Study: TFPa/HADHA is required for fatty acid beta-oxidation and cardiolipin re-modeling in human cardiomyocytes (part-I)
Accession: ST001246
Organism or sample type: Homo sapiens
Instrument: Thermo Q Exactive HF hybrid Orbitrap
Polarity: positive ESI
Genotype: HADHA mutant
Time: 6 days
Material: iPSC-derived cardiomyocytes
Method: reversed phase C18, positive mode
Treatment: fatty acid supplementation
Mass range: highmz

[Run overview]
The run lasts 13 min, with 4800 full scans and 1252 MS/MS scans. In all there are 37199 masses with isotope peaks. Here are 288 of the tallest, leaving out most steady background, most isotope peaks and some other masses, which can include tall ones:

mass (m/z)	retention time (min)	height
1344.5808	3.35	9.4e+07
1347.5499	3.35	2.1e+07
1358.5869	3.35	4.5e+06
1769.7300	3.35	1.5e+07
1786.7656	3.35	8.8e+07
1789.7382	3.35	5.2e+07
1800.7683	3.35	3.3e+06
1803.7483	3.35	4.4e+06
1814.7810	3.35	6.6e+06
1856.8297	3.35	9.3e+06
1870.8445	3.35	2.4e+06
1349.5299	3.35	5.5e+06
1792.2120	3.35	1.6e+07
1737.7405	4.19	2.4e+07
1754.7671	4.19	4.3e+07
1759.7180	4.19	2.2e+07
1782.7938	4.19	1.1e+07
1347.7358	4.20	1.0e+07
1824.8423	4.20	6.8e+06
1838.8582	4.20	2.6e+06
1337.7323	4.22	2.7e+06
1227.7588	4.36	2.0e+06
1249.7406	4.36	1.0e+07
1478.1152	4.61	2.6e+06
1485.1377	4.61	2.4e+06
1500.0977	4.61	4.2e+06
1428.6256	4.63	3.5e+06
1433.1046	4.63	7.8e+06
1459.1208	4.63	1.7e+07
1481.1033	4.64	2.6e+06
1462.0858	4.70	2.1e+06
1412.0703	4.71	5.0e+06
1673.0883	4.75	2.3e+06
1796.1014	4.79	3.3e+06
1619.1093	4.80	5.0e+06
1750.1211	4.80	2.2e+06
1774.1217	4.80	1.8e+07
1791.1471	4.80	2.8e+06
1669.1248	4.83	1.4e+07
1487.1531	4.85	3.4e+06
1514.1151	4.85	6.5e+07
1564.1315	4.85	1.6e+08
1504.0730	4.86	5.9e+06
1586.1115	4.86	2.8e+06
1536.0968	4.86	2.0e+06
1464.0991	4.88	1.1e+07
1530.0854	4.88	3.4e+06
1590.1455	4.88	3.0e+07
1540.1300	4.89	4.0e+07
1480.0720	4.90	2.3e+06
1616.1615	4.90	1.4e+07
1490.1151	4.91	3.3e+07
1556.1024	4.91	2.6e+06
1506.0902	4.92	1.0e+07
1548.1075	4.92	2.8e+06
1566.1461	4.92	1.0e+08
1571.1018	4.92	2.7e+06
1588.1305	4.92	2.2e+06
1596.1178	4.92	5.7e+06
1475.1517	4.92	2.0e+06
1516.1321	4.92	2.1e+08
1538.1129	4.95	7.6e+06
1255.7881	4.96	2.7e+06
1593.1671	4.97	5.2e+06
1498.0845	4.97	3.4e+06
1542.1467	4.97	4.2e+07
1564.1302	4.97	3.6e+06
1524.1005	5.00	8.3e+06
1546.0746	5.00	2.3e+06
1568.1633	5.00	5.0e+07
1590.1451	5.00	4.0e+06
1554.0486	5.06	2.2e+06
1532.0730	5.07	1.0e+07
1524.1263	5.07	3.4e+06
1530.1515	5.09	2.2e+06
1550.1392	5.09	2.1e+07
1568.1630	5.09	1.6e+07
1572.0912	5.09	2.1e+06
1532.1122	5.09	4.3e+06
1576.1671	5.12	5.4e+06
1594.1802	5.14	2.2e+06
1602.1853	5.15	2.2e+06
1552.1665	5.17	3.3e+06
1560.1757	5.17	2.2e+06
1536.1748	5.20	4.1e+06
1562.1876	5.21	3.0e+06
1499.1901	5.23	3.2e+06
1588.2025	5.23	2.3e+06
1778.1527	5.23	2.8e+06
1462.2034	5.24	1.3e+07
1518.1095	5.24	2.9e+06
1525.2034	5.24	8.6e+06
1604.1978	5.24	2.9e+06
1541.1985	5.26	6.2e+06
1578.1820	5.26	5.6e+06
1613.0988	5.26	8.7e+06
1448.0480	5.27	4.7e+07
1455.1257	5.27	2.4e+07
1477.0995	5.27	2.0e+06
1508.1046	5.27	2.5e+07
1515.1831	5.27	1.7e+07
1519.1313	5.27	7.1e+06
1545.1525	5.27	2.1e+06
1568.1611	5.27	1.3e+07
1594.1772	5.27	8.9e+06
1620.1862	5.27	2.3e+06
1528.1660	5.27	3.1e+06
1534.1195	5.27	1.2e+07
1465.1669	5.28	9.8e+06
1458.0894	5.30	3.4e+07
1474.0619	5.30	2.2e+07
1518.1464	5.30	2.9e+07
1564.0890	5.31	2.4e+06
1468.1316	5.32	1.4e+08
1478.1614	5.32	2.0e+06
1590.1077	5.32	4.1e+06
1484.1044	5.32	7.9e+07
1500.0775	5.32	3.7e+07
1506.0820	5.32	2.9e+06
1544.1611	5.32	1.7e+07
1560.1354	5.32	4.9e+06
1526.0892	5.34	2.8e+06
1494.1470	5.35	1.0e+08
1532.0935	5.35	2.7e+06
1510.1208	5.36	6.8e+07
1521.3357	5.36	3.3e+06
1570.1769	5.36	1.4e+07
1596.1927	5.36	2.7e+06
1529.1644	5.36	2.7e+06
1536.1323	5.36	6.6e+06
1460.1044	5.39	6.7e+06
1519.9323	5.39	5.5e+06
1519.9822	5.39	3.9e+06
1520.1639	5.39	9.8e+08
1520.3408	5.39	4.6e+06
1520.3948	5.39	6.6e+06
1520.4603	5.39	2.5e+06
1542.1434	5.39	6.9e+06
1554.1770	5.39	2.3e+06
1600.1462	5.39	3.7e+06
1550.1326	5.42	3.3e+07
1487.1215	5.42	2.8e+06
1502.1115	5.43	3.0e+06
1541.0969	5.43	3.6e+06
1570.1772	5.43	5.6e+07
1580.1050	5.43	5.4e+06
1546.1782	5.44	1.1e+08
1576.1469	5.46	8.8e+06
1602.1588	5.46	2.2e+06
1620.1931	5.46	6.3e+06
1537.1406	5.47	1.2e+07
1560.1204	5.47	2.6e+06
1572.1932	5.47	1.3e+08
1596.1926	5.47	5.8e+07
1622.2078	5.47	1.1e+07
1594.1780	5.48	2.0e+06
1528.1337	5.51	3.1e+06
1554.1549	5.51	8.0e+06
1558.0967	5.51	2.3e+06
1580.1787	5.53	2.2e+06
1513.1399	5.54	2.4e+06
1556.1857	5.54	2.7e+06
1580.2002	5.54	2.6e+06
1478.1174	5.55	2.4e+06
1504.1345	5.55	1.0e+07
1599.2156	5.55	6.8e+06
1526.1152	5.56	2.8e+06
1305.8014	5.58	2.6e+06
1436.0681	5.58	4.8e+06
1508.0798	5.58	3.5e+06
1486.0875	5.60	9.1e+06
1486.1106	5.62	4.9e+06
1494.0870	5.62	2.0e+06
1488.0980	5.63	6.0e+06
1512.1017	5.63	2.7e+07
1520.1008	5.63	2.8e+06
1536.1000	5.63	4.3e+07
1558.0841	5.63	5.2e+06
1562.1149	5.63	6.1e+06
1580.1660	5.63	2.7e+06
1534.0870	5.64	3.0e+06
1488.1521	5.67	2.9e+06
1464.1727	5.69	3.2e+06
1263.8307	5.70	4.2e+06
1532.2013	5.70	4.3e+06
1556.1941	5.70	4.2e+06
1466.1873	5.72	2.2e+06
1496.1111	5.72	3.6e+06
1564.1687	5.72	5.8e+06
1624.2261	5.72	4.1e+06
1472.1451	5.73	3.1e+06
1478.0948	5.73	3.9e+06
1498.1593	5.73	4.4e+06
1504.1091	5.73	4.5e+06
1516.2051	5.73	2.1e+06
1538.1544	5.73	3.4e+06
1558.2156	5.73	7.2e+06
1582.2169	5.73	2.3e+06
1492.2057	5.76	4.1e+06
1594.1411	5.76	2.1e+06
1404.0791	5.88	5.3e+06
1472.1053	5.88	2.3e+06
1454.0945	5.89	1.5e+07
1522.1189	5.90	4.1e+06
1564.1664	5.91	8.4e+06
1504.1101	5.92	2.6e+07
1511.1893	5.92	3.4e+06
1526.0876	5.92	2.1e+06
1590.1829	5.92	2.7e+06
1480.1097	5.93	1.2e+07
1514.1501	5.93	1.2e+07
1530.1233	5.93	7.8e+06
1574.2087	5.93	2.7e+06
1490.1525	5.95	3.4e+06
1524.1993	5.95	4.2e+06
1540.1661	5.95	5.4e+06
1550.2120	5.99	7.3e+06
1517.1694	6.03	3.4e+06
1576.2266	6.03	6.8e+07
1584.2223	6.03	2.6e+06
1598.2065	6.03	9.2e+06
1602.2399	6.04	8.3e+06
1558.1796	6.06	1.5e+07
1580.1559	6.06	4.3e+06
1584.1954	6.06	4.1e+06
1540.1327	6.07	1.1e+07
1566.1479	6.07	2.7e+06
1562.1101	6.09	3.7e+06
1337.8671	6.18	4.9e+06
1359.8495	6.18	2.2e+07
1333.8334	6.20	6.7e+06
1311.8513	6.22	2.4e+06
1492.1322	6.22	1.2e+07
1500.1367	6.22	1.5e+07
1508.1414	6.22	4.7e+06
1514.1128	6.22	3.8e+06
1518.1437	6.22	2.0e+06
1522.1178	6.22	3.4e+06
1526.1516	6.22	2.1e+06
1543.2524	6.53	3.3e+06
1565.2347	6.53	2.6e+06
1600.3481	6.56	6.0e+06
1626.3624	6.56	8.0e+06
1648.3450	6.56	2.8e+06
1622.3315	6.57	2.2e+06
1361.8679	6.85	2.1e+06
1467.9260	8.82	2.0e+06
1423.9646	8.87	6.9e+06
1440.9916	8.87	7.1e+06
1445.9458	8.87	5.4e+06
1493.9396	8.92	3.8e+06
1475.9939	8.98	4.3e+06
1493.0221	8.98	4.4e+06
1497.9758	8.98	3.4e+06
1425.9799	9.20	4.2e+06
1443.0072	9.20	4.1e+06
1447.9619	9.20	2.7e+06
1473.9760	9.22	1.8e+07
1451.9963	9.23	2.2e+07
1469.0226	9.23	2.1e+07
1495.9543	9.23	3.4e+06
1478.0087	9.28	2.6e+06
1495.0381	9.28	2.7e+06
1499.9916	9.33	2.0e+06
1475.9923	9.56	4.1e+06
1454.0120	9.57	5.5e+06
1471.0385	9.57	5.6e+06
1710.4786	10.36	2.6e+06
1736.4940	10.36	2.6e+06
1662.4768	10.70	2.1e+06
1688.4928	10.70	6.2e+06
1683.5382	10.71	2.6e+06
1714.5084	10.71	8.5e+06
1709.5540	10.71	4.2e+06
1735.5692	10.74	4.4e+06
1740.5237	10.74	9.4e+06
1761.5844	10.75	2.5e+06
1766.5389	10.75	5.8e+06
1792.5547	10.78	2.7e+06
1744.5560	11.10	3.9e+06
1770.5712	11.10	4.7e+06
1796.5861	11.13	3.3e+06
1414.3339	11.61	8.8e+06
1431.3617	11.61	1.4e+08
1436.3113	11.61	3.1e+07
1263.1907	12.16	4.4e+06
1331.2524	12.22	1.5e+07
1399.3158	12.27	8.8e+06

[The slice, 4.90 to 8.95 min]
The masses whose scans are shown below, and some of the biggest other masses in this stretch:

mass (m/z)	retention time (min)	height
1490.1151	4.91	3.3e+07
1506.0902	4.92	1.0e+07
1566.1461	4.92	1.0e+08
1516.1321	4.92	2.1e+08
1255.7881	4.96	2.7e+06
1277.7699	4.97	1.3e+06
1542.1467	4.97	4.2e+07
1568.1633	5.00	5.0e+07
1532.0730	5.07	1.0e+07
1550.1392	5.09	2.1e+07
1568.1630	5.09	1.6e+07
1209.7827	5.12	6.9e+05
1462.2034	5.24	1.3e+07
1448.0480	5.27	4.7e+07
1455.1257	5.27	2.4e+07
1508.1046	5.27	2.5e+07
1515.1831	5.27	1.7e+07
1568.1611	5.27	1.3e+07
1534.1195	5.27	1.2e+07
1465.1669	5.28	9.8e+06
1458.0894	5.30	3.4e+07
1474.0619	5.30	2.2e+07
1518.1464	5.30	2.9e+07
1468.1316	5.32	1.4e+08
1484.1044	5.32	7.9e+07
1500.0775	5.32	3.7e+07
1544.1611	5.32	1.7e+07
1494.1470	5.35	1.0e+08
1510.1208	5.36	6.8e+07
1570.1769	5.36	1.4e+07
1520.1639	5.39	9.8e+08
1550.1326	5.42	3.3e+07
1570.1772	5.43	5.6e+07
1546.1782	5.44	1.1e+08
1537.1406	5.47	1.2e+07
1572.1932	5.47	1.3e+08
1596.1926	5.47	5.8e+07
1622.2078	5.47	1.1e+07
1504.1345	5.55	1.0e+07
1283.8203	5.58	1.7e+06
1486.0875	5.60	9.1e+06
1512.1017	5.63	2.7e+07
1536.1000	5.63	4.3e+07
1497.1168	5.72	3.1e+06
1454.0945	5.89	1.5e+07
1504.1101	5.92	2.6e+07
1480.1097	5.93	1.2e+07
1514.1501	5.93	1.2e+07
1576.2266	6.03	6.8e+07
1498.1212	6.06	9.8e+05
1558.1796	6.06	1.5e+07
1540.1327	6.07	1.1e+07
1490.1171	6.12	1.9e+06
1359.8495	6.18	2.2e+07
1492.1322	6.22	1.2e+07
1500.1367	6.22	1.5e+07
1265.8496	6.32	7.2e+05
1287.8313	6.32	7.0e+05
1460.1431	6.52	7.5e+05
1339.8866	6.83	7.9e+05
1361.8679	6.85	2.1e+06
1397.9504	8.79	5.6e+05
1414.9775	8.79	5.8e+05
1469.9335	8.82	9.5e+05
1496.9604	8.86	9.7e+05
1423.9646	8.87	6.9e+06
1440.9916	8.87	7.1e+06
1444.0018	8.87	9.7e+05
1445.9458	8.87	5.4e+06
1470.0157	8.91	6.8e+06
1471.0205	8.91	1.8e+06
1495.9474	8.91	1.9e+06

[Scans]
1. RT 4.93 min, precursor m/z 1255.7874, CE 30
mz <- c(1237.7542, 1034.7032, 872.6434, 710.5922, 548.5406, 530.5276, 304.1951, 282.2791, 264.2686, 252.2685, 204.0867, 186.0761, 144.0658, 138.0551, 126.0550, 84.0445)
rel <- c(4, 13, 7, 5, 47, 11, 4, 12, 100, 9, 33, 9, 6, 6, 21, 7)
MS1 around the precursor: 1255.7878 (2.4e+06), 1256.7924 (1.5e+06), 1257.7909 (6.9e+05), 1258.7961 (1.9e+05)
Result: [M+H]+ of C62H114N2O23; a weak lead is GA1 d18:1/18:0, CCCCCCCCCCCCCC=CC(O)C(COC1OC(CO)C(OC2OC(CO)C(OC3OC(CO)C(O)C(OC4OC(CO)C(O)C(O)C4O)C3NC(C)=O)C(O)C2O)C(O)C1O)NC(=O)CCCCCCCCCCCCCCCCC or something close to it. (p = 0.53). Class: Sphingolipids.
Fragment ions: 1034.7032 C54H100NO17+ | 872.6434 C48H90NO12+ | 282.2791 C18H36NO+ | 264.2686 C18H34N+ | 252.2685 C17H34N+ | 204.0867 C8H14NO5+ | 186.0761 C8H12NO4+ | 144.0658 C6H10NO3+ | 138.0551 C7H8NO2+ | 126.0550 C6H8NO2+ | 84.0445 C4H6NO+

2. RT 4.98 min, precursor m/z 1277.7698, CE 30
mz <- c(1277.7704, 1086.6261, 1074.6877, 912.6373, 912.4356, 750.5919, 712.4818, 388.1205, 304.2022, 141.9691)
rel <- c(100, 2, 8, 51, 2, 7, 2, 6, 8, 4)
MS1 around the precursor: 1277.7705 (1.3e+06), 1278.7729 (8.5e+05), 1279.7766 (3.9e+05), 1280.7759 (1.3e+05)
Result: Comes out with scan 1, and the two masses fit one molecule, C62H114N2O23, as [M+H]+ there and [M+Na]+ here. Without that clue: [M+Na]+ of C62H114N2O23; a weak lead is CCCCCCCCCCCCCC=CC(O)C(COC1OC(CO)C(OC2OC(CO)C(OC3OC(CO)C(O)C(O)C3NC(C)=O)C(OC3OC(CO)C(O)C(O)C3O)C2O)C(O)C1O)NC(=O)CCCCCCCCCCCCCCCCC or something close to it. (p = 0.52).
Fragment ions: 1277.7704 C62H114N2NaO23+ precursor | 388.1205 C14H23NNaO10+ | 304.2022 C20H27NNa+

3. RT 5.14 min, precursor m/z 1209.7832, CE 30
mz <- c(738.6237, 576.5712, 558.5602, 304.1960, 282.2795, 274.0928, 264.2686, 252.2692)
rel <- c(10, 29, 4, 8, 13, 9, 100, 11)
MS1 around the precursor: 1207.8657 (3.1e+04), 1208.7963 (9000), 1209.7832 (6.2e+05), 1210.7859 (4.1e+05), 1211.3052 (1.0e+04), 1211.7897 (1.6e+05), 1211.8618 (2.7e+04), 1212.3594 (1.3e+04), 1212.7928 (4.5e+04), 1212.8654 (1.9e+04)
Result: [M+H]+ of C61H112N2O21; a weak lead is GM3 d18:1/20:0, CCCCCCCCCCCCCC=CC(O)C(COC1OC(CO)C(OC2OC(CO)C(O)C(OC3(C(=O)O)CC(O)C(NC(C)=O)C(C(O)C(O)CO)O3)C2O)C(O)C1O)NC(=O)CCCCCCCCCCCCCCCCCCC or something close to it. (p = 0.52). Class: Sphingolipids.
Possible structures for C61H112N2O21 [M+H]+ (probability): GM3 d18:1/20:0, CCCCCCCCCCCCCC=CC(O)C(COC1OC(CO)C(OC2OC(CO)C(O)C(OC3(C(=O)O)CC(O)C(NC(C)=O)C(C(O)C(O)CO)O3)C2O)C(O)C1O)NC(=O)CCCCCCCCCCCCCCCCCCC: 0.39 | not listed: 0.61
Fragment ions: 738.6237 C44H84NO7+ | 282.2795 C18H36NO+ | 274.0928 C11H16NO7+ | 264.2686 C18H34N+ | 252.2692 C17H34N+

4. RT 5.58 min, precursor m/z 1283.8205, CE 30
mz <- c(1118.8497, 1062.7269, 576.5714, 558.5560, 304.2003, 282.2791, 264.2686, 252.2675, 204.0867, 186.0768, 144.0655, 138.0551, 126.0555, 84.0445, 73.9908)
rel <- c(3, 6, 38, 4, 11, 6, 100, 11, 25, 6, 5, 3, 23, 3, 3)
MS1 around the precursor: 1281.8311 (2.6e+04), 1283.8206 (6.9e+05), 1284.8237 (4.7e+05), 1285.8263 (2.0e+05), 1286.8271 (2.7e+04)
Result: [M+H]+ of C64H118N2O23; a weak lead is GA1 d18:1/20:0, CCCCCCCCCCCCCC=CC(O)C(COC1OC(CO)C(OC2OC(CO)C(OC3OC(CO)C(O)C(OC4OC(CO)C(O)C(O)C4O)C3NC(C)=O)C(O)C2O)C(O)C1O)NC(=O)CCCCCCCCCCCCCCCCCCC or something close to it. (p = 0.52). Class: Sphingolipids.
Fragment ions: 282.2791 C18H36NO+ | 264.2686 C18H34N+ | 252.2675 C17H34N+ | 204.0867 C8H14NO5+ | 186.0768 C8H12NO4+ | 144.0655 C6H10NO3+ | 126.0555 C6H8NO2+

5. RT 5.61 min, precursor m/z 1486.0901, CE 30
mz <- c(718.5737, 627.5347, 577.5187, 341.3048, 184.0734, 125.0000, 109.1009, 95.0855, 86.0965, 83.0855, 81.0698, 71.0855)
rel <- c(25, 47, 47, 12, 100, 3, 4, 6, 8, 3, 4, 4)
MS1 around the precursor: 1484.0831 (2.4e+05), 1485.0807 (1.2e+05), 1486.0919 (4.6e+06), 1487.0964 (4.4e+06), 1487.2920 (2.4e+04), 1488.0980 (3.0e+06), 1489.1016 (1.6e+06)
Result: Low-mass fragments fit 95.0855 C7H11+, 86.0965 C5H12N+.

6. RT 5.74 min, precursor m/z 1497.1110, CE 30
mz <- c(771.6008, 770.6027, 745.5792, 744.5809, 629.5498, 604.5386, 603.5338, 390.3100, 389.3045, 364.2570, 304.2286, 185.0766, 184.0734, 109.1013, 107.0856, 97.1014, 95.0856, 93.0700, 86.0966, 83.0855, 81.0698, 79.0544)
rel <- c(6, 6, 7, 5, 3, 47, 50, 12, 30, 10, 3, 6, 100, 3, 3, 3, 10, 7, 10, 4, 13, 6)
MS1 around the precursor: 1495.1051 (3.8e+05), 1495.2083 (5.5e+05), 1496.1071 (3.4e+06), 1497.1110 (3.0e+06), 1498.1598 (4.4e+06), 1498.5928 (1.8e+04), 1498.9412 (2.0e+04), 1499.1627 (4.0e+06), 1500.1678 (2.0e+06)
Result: Low-mass fragments fit 95.0856 C7H11+, 93.0700 C7H9+, 86.0966 C5H12N+, 81.0698 C6H9+, 79.0544 C6H7+.

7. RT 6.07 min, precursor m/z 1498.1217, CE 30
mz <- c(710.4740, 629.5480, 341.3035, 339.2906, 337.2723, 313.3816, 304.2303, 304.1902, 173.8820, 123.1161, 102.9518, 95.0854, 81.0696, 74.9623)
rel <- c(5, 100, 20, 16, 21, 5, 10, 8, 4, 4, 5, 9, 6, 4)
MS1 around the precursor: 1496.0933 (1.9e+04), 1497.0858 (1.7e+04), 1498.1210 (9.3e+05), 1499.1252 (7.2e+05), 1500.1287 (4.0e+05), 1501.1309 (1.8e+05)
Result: Low-mass fragments fit 95.0854 C7H11+, 81.0696 C6H9+.

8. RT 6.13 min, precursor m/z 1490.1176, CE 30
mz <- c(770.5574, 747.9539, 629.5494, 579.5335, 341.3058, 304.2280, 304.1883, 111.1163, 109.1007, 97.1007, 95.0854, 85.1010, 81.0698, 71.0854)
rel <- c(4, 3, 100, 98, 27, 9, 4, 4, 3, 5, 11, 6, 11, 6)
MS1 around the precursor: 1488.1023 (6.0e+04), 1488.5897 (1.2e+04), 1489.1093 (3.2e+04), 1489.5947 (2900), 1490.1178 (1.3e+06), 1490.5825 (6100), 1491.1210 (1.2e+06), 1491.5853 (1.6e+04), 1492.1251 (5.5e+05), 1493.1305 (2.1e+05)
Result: Low-mass fragments fit 95.0854 C7H11+, 85.1010 C6H13+, 81.0698 C6H9+, 71.0854 C5H11+.

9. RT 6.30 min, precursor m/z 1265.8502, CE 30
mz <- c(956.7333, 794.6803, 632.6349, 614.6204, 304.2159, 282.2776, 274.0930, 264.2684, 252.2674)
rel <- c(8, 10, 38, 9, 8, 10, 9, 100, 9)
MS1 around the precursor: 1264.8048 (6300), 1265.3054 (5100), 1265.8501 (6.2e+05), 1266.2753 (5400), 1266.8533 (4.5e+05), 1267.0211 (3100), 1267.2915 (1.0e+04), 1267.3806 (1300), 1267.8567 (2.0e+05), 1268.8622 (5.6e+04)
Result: [M+H]+ of C65H120N2O21; a weak lead is GM3 d18:1/24:0, CCCCCCCCCCCCCC=CC(O)C(COC1OC(CO)C(OC2OC(CO)C(O)C(OC3(C(=O)O)CC(O)C(NC(C)=O)C(C(O)C(O)CO)O3)C2O)C(O)C1O)NC(=O)CCCCCCCCCCCCCCCCCCCCCCC or something close to it. (p = 0.64). Class: Sphingolipids.
Fragment ions: 274.0930 C11H16NO7+ | 264.2684 C18H34N+ | 252.2674 C17H34N+

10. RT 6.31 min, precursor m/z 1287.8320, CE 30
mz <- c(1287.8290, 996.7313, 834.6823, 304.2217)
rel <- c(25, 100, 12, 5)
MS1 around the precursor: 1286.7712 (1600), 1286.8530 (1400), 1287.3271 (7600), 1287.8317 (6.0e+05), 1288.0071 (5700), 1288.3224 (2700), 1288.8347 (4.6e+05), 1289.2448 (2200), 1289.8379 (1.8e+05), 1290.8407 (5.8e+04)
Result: Comes out with scan 9, and the two masses fit one molecule, C65H120N2O21, as [M+H]+ there and [M+Na]+ here. The ion is then C65H120N2NaO21+.
Possible structures for C65H120N2O21 [M+Na]+ (probability): GM3 d18:1/24:0, CCCCCCCCCCCCCC=CC(O)C(COC1OC(CO)C(OC2OC(CO)C(O)C(OC3(C(=O)O)CC(O)C(NC(C)=O)C(C(O)C(O)CO)O3)C2O)C(O)C1O)NC(=O)CCCCCCCCCCCCCCCCCCCCCCC: 0.14 | CCCCCCCCCCCCCCCCCCCCCC=CC(O)C(COC1OC(CO)C(OC2OC(CO)C(O)C(OC3(C(=O)O)CC(O)C(NC(C)=O)C(C(O)C(O)CO)O3)C2O)C(O)C1O)NC(=O)CCCCCCCCCCCCCCC: 0.05 | CCCCCCCCCCCCCCCCCCCC=CC(O)C(COC1OC(CO)C(OC2OC(CO)C(O)C(OC3(C(=O)O)CC(O)C(NC(C)=O)C(C(O)C(O)CO)O3)C2O)C(O)C1O)NC(=O)CCCCCCCCCCCCCCCCC: 0.04 | GM3 d20:1/22:0, CCCCCCCCCCCCCCCC=CC(O)C(COC1OC(CO)C(OC2OC(CO)C(O)C(OC3(C(=O)O)CC(O)C(NC(C)=O)C(C(O)C(O)CO)O3)C2O)C(O)C1O)NC(=O)CCCCCCCCCCCCCCCCCCCCC: 0.03 | not listed: 0.74

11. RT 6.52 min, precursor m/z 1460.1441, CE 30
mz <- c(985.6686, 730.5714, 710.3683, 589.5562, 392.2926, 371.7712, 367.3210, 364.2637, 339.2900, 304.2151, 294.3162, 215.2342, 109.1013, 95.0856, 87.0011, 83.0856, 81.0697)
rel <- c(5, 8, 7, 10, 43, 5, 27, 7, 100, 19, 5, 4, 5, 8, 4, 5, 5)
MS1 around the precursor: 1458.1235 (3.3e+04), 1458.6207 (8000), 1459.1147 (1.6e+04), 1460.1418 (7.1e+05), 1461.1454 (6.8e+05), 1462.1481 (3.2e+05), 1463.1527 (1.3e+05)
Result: Low-mass fragments fit 109.1013 C8H13+, 95.0856 C7H11+, 83.0856 C6H11+.

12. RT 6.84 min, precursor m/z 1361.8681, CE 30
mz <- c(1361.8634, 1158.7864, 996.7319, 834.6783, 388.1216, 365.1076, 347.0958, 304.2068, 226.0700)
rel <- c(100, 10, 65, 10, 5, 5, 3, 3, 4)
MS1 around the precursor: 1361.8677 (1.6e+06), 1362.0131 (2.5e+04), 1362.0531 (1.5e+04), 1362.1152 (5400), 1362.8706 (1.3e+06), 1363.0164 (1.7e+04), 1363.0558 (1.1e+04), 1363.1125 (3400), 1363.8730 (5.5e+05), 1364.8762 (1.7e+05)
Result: Likely formula C68H126N2O23 ([M+Na]+, ion C68H126N2NaO23+). (p = 0.86).
Possible structures for C68H126N2O23 [M+Na]+ (probability): iGb4Cer d18:1/24:0, CCCCCCCCCCCCCC=CC(O)C(COC1OC(CO)C(OC2OC(CO)C(O)C(OC3OC(CO)C(O)C(OC4OC(CO)C(O)C(O)C4NC(C)=O)C3O)C2O)C(O)C1O)NC(=O)CCCCCCCCCCCCCCCCCCCCCCC: 0.05 | Gb4Cer d18:1/24:0, CCCCCCCCCCCCCC=CC(O)C(COC1OC(CO)C(OC2OC(CO)C(OC3OC(CO)C(O)C(OC4OC(CO)C(O)C(O)C4NC(C)=O)C3O)C(O)C2O)C(O)C1O)NC(=O)CCCCCCCCCCCCCCCCCCCCCCC: 0.05 | not listed: 0.90
Fragment ions: 1361.8634 C68H126N2NaO23+ precursor | 388.1216 C14H23NNaO10+ | 304.2068 C22H26N+ | 226.0700 C10H12NO5+

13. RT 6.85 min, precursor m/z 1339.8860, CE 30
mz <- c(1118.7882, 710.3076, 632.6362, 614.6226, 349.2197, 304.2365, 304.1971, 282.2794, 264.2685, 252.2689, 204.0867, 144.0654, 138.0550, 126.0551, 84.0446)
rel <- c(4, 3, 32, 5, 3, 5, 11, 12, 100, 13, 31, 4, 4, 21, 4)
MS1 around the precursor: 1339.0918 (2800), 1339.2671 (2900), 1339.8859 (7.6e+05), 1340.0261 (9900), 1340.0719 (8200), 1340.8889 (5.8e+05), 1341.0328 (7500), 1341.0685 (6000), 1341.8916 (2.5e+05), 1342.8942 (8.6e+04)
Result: Comes out with scan 12, and the two masses fit one molecule, C68H126N2O23, as [M+Na]+ there and [M+H]+ here. That would make the ion C68H127N2O23+.
Possible structures for C68H126N2O23 [M+H]+ (probability): Gb4Cer d18:1/24:0, CCCCCCCCCCCCCC=CC(O)C(COC1OC(CO)C(OC2OC(CO)C(OC3OC(CO)C(O)C(OC4OC(CO)C(O)C(O)C4NC(C)=O)C3O)C(O)C2O)C(O)C1O)NC(=O)CCCCCCCCCCCCCCCCCCCCCCC: 0.09 | GA1 d18:1/24:0, CCCCCCCCCCCCCC=CC(O)C(COC1OC(CO)C(OC2OC(CO)C(OC3OC(CO)C(O)C(OC4OC(CO)C(O)C(O)C4O)C3NC(C)=O)C(O)C2O)C(O)C1O)NC(=O)CCCCCCCCCCCCCCCCCCCCCCC: 0.03 | not listed: 0.88
Fragment ions: 1118.7882 C60H112NO17+ | 282.2794 C18H36NO+ | 264.2685 C18H34N+ | 252.2689 C17H34N+ | 204.0867 C8H14NO5+ | 126.0551 C6H8NO2+

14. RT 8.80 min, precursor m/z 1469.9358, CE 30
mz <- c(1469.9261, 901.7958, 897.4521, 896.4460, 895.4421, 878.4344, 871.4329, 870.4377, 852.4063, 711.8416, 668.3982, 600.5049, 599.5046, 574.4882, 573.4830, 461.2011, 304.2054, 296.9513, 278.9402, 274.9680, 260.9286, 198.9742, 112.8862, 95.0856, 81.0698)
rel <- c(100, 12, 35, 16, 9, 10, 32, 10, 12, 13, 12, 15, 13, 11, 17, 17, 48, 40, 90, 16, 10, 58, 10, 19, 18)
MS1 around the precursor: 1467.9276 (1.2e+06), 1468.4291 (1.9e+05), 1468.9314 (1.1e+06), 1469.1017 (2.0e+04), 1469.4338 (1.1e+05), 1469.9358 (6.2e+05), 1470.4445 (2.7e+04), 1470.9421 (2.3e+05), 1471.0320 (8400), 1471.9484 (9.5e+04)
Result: Low-mass fragments fit 95.0856 C7H11+, 81.0698 C6H9+.

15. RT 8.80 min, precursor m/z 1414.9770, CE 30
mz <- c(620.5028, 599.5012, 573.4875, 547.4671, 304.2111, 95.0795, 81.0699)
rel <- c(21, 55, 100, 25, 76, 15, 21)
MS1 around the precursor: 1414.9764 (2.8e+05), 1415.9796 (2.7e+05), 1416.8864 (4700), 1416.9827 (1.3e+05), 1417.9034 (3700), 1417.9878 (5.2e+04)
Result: Tentative composition C77H142NO17P2+. A better scan would help confirm this. Much of the strong signal is not assigned to this ion.

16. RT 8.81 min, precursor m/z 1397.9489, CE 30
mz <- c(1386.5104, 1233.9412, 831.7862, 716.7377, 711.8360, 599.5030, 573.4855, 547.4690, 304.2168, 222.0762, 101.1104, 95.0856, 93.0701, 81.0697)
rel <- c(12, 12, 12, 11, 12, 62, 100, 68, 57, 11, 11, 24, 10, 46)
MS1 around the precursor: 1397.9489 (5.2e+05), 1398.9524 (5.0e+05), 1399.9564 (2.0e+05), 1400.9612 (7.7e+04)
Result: Tentative composition C77H139O17P2+. Much of the strong signal is not assigned to this ion.

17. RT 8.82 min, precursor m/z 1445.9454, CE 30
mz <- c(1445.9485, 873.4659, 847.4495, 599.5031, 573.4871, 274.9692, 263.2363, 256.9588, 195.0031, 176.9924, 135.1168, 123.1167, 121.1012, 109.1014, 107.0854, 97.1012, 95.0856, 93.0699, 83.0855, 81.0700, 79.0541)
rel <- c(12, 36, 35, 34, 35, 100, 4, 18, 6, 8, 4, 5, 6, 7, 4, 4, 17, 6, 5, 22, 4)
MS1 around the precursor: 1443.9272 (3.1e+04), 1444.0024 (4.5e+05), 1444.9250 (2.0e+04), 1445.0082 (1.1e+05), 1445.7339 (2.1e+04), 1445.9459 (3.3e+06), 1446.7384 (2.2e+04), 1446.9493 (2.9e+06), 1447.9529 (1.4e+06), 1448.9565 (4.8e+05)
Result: Likely formula C79H140O17P2 ([M+Na]+, ion C79H140NaO17P2+). (p = 0.70).
Fragment ions: 1445.9485 C79H140NaO17P2+ precursor | 274.9692 C3H10NaO9P2+ | 256.9588 C3H8NaO8P2+ | 195.0031 C3H9NaO6P+ | 176.9924 C3H7NaO5P+ | 135.1168 C10H15+ | 123.1167 C9H15+ | 121.1012 C9H13+ | 109.1014 C8H13+ | 107.0854 C8H11+ | 95.0856 C7H11+ | 93.0699 C7H9+ | 83.0855 C6H11+ | 81.0700 C6H9+

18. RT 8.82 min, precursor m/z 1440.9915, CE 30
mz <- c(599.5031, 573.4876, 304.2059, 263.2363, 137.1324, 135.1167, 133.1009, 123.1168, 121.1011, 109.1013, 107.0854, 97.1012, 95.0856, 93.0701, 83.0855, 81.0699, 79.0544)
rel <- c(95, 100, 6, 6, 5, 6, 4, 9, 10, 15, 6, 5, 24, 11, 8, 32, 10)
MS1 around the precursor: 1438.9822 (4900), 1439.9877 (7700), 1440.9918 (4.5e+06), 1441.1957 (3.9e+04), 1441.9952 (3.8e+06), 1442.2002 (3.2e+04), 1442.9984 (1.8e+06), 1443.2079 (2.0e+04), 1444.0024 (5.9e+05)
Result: Elutes with scan 17, and the two masses fit one molecule, C79H140O17P2, as [M+Na]+ there and [M+NH4]+ here. So this ion is probably C79H144NO17P2+.

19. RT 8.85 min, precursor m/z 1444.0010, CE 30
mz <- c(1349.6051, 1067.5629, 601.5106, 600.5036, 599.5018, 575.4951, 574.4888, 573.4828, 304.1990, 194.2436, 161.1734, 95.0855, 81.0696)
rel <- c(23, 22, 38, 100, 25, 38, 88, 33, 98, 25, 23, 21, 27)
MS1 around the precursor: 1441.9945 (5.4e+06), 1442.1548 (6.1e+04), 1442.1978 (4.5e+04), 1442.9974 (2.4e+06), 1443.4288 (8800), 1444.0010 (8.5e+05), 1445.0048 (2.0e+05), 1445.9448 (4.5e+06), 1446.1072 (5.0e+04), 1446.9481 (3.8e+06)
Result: Low-mass fragments fit 95.0855 C7H11+, 81.0696 C6H9+.

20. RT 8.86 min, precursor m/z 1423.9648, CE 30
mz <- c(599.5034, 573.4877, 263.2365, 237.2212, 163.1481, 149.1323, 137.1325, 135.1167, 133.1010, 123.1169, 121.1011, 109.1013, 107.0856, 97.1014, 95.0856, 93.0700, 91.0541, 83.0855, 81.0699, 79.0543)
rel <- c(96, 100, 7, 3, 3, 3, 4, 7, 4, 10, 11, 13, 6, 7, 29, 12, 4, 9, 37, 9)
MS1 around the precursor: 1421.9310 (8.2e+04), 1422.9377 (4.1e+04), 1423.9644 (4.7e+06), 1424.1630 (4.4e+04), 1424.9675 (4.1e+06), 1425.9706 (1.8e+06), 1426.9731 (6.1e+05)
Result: Comes out with scan 17, and together they fit one molecule, C79H140O17P2, as [M+Na]+ there and [M+H]+ here. That would make the ion C79H141O17P2+.

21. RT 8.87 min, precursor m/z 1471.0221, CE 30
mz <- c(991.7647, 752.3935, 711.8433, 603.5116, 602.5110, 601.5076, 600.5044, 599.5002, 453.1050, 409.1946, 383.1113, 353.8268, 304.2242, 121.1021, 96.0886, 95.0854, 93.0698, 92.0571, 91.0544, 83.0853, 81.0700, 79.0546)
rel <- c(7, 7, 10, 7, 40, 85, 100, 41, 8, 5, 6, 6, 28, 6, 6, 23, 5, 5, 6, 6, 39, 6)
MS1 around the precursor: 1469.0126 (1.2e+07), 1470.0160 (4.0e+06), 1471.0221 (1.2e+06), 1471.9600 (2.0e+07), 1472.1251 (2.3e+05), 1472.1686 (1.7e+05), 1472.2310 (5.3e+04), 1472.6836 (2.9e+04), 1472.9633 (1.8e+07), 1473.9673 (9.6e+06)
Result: Low-mass fragments fit 95.0854 C7H11+, 93.0698 C7H9+, 91.0544 C7H7+, 83.0853 C6H11+, 81.0700 C6H9+, 79.0546 C6H7+.

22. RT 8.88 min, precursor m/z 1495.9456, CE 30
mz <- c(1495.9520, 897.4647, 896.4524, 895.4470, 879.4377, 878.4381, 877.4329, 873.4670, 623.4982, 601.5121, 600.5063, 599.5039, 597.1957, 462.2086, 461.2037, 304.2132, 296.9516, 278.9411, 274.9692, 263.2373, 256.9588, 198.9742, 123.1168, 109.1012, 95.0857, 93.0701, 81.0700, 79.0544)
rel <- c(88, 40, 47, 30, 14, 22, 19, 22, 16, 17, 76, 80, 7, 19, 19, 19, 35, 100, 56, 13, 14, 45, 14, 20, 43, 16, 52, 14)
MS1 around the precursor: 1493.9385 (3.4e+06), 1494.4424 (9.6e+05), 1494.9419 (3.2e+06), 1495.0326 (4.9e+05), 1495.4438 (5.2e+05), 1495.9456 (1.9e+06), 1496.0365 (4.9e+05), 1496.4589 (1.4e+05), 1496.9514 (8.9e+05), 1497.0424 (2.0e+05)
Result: Low-mass fragments fit 123.1168 C9H15+, 109.1012 C8H13+, 95.0857 C7H11+, 93.0701 C7H9+, 81.0700 C6H9+, 79.0544 C6H7+.

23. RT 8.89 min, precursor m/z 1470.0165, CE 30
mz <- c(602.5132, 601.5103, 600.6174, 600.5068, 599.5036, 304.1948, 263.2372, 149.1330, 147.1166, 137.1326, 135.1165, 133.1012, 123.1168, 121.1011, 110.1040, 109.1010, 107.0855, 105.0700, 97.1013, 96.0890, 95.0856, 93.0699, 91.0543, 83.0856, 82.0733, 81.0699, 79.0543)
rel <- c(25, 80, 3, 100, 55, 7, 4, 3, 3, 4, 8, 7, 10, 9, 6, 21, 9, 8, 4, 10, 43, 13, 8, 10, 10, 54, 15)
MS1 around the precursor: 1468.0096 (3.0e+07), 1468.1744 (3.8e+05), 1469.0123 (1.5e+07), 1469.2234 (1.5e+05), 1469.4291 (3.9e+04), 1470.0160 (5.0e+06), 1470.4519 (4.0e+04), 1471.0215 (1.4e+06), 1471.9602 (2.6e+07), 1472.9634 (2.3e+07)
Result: Low-mass fragments fit 135.1165 C10H15+, 133.1012 C10H13+, 123.1168 C9H15+, 121.1011 C9H13+, 109.1010 C8H13+, 107.0855 C8H11+, 105.0700 C8H9+, 95.0856 C7H11+, 93.0699 C7H9+, 91.0543 C7H7+, 83.0856 C6H11+, 81.0699 C6H9+, 79.0543 C6H7+.

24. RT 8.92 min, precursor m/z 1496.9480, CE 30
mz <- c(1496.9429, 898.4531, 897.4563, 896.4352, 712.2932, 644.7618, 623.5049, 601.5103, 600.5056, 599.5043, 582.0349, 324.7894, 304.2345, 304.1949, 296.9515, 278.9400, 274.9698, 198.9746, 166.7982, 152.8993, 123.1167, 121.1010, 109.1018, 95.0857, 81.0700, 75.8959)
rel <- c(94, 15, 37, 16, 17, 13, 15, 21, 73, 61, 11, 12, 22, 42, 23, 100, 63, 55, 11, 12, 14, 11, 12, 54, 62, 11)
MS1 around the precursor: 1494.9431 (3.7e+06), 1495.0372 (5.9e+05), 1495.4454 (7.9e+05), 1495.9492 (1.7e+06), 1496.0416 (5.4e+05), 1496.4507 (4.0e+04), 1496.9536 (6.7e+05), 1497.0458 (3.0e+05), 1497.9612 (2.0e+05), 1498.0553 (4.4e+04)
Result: Low-mass fragments fit 123.1167 C9H15+, 121.1010 C9H13+, 109.1018 C8H13+, 95.0857 C7H11+, 81.0700 C6H9+.

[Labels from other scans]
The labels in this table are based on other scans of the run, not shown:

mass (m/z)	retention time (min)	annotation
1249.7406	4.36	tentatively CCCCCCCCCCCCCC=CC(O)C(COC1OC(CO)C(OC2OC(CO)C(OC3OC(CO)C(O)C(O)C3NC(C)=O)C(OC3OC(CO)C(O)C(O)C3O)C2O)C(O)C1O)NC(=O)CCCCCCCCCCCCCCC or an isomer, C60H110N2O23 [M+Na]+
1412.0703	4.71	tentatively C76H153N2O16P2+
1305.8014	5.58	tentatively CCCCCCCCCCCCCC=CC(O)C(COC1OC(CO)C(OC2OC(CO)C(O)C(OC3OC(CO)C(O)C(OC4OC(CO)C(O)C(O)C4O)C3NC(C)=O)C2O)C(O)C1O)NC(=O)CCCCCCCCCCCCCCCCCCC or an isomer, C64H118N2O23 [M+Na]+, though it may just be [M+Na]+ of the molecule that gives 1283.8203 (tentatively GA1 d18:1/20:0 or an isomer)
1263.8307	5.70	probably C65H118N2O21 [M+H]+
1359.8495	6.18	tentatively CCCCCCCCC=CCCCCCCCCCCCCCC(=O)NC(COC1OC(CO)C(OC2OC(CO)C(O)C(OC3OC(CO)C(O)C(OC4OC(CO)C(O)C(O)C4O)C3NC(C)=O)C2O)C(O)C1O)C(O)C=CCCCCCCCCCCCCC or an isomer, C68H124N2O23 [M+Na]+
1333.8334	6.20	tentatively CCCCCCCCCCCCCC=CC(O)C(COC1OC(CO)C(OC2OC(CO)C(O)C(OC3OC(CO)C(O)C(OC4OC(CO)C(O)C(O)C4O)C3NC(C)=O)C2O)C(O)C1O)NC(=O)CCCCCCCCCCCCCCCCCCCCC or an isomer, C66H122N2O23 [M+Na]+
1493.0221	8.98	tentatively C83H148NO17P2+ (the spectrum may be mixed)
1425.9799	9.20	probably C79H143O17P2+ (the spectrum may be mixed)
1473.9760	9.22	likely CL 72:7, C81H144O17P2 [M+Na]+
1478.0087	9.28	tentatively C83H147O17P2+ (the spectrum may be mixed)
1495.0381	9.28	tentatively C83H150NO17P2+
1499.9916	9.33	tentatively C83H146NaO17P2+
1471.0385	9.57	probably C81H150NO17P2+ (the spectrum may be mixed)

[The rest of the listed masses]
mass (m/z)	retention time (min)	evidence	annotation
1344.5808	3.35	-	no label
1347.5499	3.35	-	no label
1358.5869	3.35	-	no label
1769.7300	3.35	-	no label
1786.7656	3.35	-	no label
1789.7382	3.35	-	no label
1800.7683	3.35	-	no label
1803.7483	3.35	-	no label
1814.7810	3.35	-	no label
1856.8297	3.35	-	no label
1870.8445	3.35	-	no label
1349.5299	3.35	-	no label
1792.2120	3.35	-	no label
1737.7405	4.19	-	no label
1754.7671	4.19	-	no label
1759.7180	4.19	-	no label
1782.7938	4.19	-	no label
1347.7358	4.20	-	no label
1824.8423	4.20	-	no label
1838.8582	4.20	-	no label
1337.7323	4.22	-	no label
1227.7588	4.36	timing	probably [M+H]+ of the molecule that gives 1249.7406 (C60H110N2O23)
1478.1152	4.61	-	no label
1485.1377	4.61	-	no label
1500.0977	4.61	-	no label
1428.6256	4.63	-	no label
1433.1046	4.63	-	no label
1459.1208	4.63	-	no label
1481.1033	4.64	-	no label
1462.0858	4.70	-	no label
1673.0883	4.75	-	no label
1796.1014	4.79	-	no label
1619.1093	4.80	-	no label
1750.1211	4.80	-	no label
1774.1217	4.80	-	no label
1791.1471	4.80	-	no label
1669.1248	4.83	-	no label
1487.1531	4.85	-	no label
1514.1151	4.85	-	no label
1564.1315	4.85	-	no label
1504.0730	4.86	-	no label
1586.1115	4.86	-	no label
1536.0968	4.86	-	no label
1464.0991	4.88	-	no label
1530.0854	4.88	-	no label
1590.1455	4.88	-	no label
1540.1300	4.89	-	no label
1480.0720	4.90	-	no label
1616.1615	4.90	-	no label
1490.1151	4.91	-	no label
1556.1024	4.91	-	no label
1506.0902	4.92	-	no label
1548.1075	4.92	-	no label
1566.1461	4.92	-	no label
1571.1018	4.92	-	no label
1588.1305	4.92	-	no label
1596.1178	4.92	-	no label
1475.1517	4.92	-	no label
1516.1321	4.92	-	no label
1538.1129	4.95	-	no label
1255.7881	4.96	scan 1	tentatively GA1 d18:1/18:0 or an isomer, C62H114N2O23 [M+H]+
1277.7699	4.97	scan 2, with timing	tentatively CCCCCCCCCCCCCC=CC(O)C(COC1OC(CO)C(OC2OC(CO)C(OC3OC(CO)C(O)C(O)C3NC(C)=O)C(OC3OC(CO)C(O)C(O)C3O)C2O)C(O)C1O)NC(=O)CCCCCCCCCCCCCCCCC or an isomer, C62H114N2O23 [M+Na]+, though it may just be [M+Na]+ of the molecule that gives 1255.7881 (tentatively GA1 d18:1/18:0 or an isomer)
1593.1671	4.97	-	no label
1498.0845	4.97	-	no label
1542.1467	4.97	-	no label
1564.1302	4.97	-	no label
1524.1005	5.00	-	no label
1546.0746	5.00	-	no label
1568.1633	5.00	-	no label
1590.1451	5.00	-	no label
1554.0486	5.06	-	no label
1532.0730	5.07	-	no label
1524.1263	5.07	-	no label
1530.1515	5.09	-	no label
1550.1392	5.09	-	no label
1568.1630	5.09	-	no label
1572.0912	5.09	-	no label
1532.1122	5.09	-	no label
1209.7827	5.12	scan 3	tentatively GM3 d18:1/20:0 or an isomer, C61H112N2O21 [M+H]+
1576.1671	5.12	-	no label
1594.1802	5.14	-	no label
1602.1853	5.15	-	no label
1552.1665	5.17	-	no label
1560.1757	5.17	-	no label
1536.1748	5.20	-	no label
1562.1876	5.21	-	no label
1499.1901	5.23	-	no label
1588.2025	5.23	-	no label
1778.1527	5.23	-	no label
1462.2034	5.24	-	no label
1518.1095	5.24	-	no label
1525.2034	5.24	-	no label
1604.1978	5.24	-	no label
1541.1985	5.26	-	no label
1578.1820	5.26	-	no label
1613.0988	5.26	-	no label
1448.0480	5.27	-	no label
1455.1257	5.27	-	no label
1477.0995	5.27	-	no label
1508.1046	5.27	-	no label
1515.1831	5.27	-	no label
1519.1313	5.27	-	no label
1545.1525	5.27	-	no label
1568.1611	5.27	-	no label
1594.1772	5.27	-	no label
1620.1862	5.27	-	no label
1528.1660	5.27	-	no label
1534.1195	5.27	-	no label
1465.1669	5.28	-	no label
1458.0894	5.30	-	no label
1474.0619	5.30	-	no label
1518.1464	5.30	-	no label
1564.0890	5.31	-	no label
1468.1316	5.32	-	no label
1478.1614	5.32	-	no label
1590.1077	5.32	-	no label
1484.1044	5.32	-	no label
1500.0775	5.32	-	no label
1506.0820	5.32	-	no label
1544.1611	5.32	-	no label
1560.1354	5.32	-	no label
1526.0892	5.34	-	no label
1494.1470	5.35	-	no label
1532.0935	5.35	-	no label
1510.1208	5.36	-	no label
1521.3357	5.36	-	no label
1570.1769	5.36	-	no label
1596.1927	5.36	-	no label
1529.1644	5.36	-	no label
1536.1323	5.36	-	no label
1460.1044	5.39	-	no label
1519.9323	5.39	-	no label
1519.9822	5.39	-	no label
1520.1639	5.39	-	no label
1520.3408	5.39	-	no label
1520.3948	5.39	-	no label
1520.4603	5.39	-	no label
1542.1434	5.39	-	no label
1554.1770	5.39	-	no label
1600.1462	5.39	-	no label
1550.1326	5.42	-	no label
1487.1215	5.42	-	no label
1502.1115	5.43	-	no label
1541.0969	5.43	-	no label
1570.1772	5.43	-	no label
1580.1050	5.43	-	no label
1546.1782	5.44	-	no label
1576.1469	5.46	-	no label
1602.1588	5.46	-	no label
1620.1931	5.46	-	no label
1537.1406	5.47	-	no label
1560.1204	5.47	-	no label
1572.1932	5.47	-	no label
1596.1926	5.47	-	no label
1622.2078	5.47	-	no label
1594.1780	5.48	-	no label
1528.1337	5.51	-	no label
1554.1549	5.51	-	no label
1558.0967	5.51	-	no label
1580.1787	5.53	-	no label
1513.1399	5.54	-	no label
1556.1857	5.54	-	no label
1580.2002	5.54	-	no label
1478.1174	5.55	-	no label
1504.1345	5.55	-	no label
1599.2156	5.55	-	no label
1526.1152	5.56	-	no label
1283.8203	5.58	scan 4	tentatively GA1 d18:1/20:0 or an isomer, C64H118N2O23 [M+H]+
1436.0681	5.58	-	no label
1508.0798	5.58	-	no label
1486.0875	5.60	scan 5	no label
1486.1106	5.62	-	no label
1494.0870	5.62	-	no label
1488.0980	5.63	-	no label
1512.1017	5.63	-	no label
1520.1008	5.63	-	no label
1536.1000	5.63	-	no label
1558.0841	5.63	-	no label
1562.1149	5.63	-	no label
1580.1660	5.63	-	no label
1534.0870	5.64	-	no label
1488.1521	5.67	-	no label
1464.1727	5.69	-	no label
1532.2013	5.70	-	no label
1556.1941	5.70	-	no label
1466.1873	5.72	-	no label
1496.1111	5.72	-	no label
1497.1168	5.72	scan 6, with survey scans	probably an isotope peak of 1496.1111
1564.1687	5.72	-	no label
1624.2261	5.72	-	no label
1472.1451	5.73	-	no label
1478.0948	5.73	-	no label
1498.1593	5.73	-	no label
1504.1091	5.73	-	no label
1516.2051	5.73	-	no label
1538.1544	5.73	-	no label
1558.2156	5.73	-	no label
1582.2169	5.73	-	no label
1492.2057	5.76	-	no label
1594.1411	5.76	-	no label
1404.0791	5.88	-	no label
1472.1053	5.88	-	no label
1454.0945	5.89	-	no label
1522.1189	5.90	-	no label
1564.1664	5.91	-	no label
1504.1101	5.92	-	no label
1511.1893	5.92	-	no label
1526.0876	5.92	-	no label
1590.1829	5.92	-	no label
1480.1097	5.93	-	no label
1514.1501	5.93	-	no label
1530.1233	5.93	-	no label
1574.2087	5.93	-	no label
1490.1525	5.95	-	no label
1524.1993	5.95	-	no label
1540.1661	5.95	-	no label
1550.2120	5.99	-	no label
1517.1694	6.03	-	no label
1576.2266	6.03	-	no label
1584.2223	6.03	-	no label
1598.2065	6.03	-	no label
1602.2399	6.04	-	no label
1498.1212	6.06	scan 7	no label
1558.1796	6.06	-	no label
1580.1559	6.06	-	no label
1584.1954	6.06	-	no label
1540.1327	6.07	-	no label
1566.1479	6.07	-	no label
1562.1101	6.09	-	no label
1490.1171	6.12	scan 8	no label
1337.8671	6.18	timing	probably [M+H]+ of the molecule that gives 1359.8495 (C68H124N2O23)
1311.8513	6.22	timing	probably [M+H]+ of the molecule that gives 1333.8334 (C66H122N2O23)
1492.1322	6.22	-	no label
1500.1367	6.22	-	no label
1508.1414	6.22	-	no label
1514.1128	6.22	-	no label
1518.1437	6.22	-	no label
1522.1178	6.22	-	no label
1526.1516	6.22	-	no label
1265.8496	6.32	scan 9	tentatively GM3 d18:1/24:0 or an isomer, C65H120N2O21 [M+H]+
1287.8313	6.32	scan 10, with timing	probably [M+Na]+ of the molecule that gives 1265.8496 (tentatively GM3 d18:1/24:0 or an isomer)
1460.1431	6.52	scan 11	no label
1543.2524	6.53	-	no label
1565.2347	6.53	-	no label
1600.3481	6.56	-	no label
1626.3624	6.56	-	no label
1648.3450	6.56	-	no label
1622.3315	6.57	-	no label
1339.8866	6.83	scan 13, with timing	probably [M+H]+ of the molecule that gives 1361.8679 (C68H126N2O23)
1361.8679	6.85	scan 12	probably C68H126N2O23 [M+Na]+
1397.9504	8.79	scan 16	tentatively C77H139O17P2+ (the spectrum may be mixed)
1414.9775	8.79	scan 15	tentatively C77H142NO17P2+ (the spectrum may be mixed)
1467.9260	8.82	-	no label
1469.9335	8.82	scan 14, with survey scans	probably an isotope peak of 1467.9260
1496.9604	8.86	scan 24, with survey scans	probably an isotope peak of 1493.9396
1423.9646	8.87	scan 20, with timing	probably [M+H]+ of the molecule that gives 1445.9458 (C79H140O17P2)
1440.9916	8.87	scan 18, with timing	probably [M+NH4]+ of the molecule that gives 1445.9458 (C79H140O17P2)
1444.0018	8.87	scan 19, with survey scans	probably an isotope peak of 1440.9916
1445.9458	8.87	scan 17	probably C79H140O17P2 [M+Na]+
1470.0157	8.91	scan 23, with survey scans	probably an isotope peak of 1467.0065
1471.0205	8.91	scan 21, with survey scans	probably an isotope peak of 1467.0065
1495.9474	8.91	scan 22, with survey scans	probably an isotope peak of 1493.9396
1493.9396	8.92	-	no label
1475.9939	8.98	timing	probably [M+H]+ of the molecule that gives 1493.0221 (tentatively C83H144O17P2)
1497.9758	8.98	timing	probably [M+Na]+ of the molecule that gives 1493.0221 (tentatively C83H144O17P2)
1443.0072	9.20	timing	probably [M+NH4]+ of the molecule that gives 1425.9799 (C79H142O17P2)
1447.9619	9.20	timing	probably [M+Na]+ of the molecule that gives 1425.9799 (C79H142O17P2)
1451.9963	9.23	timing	probably [M+H]+ of the molecule that gives 1473.9760 (likely CL 72:7)
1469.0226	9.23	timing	probably [M+NH4]+ of the molecule that gives 1473.9760 (likely CL 72:7)
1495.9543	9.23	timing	probably [M+2Na-H]+ of the molecule that gives 1473.9760 (likely CL 72:7)
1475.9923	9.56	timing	probably [M+Na]+ of the molecule that gives 1471.0385 (C81H146O17P2)
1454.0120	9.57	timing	probably [M+H]+ of the molecule that gives 1471.0385 (C81H146O17P2)
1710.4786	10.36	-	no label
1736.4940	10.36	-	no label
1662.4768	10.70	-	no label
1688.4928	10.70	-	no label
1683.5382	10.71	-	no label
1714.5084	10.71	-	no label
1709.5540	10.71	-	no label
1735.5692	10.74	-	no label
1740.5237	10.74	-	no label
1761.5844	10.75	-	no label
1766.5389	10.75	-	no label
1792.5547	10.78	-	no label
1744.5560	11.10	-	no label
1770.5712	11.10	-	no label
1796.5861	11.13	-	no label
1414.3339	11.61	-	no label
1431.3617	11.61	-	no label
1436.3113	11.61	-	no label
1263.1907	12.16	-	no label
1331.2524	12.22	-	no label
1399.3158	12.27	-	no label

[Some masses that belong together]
- At 4.36 min, 2 masses probably come from one molecule, tentatively CCCCCCCCCCCCCC=CC(O)C(COC1OC(CO)C(OC2OC(CO)C(OC3OC(CO)C(O)C(O)C3NC(C)=O)C(OC3OC(CO)C(O)C(O)C3O)C2O)C(O)C1O)NC(=O)CCCCCCCCCCCCCCC or an isomer (C60H110N2O23): 1249.7406 [M+Na]+ and 1227.7588 [M+H]+.
- At 6.18 min, 2 masses probably come from one molecule, tentatively CCCCCCCCC=CCCCCCCCCCCCCCC(=O)NC(COC1OC(CO)C(OC2OC(CO)C(O)C(OC3OC(CO)C(O)C(OC4OC(CO)C(O)C(O)C4O)C3NC(C)=O)C2O)C(O)C1O)C(O)C=CCCCCCCCCCCCCC or an isomer (C68H124N2O23): 1359.8495 [M+Na]+ and 1337.8671 [M+H]+.
- At 6.20 min, 2 masses probably come from one molecule, tentatively CCCCCCCCCCCCCC=CC(O)C(COC1OC(CO)C(OC2OC(CO)C(O)C(OC3OC(CO)C(O)C(OC4OC(CO)C(O)C(O)C4O)C3NC(C)=O)C2O)C(O)C1O)NC(=O)CCCCCCCCCCCCCCCCCCCCC or an isomer (C66H122N2O23): 1333.8334 [M+Na]+ and 1311.8513 [M+H]+.
- At 6.32 min, 2 masses probably come from one molecule, tentatively GM3 d18:1/24:0 or an isomer (C65H120N2O21): 1265.8496 [M+H]+ and 1287.8313 [M+Na]+.
- At 6.85 min, 2 masses probably come from one molecule, C68H126N2O23: 1361.8679 [M+Na]+ and 1339.8866 [M+H]+.
- At 8.87 min, 3 masses probably come from one molecule, C79H140O17P2: 1445.9458 [M+Na]+, 1423.9646 [M+H]+ and 1440.9916 [M+NH4]+.
- At 8.98 min, 3 masses probably come from one molecule, C83H144O17P2: 1493.0221 [M+NH4]+, 1475.9939 [M+H]+ and 1497.9758 [M+Na]+.
- At 9.20 min, 3 masses probably come from one molecule, C79H142O17P2: 1425.9799 [M+H]+, 1447.9619 [M+Na]+ and 1443.0072 [M+NH4]+.
- At 9.22 min, 4 masses probably come from one molecule, likely CL 72:7 (C81H144O17P2): 1473.9760 [M+Na]+, 1451.9963 [M+H]+, 1469.0226 [M+NH4]+ and 1495.9543 [M+2Na-H]+.
- At 9.57 min, 3 masses probably come from one molecule, C81H146O17P2: 1471.0385 [M+NH4]+, 1454.0120 [M+H]+ and 1475.9923 [M+Na]+.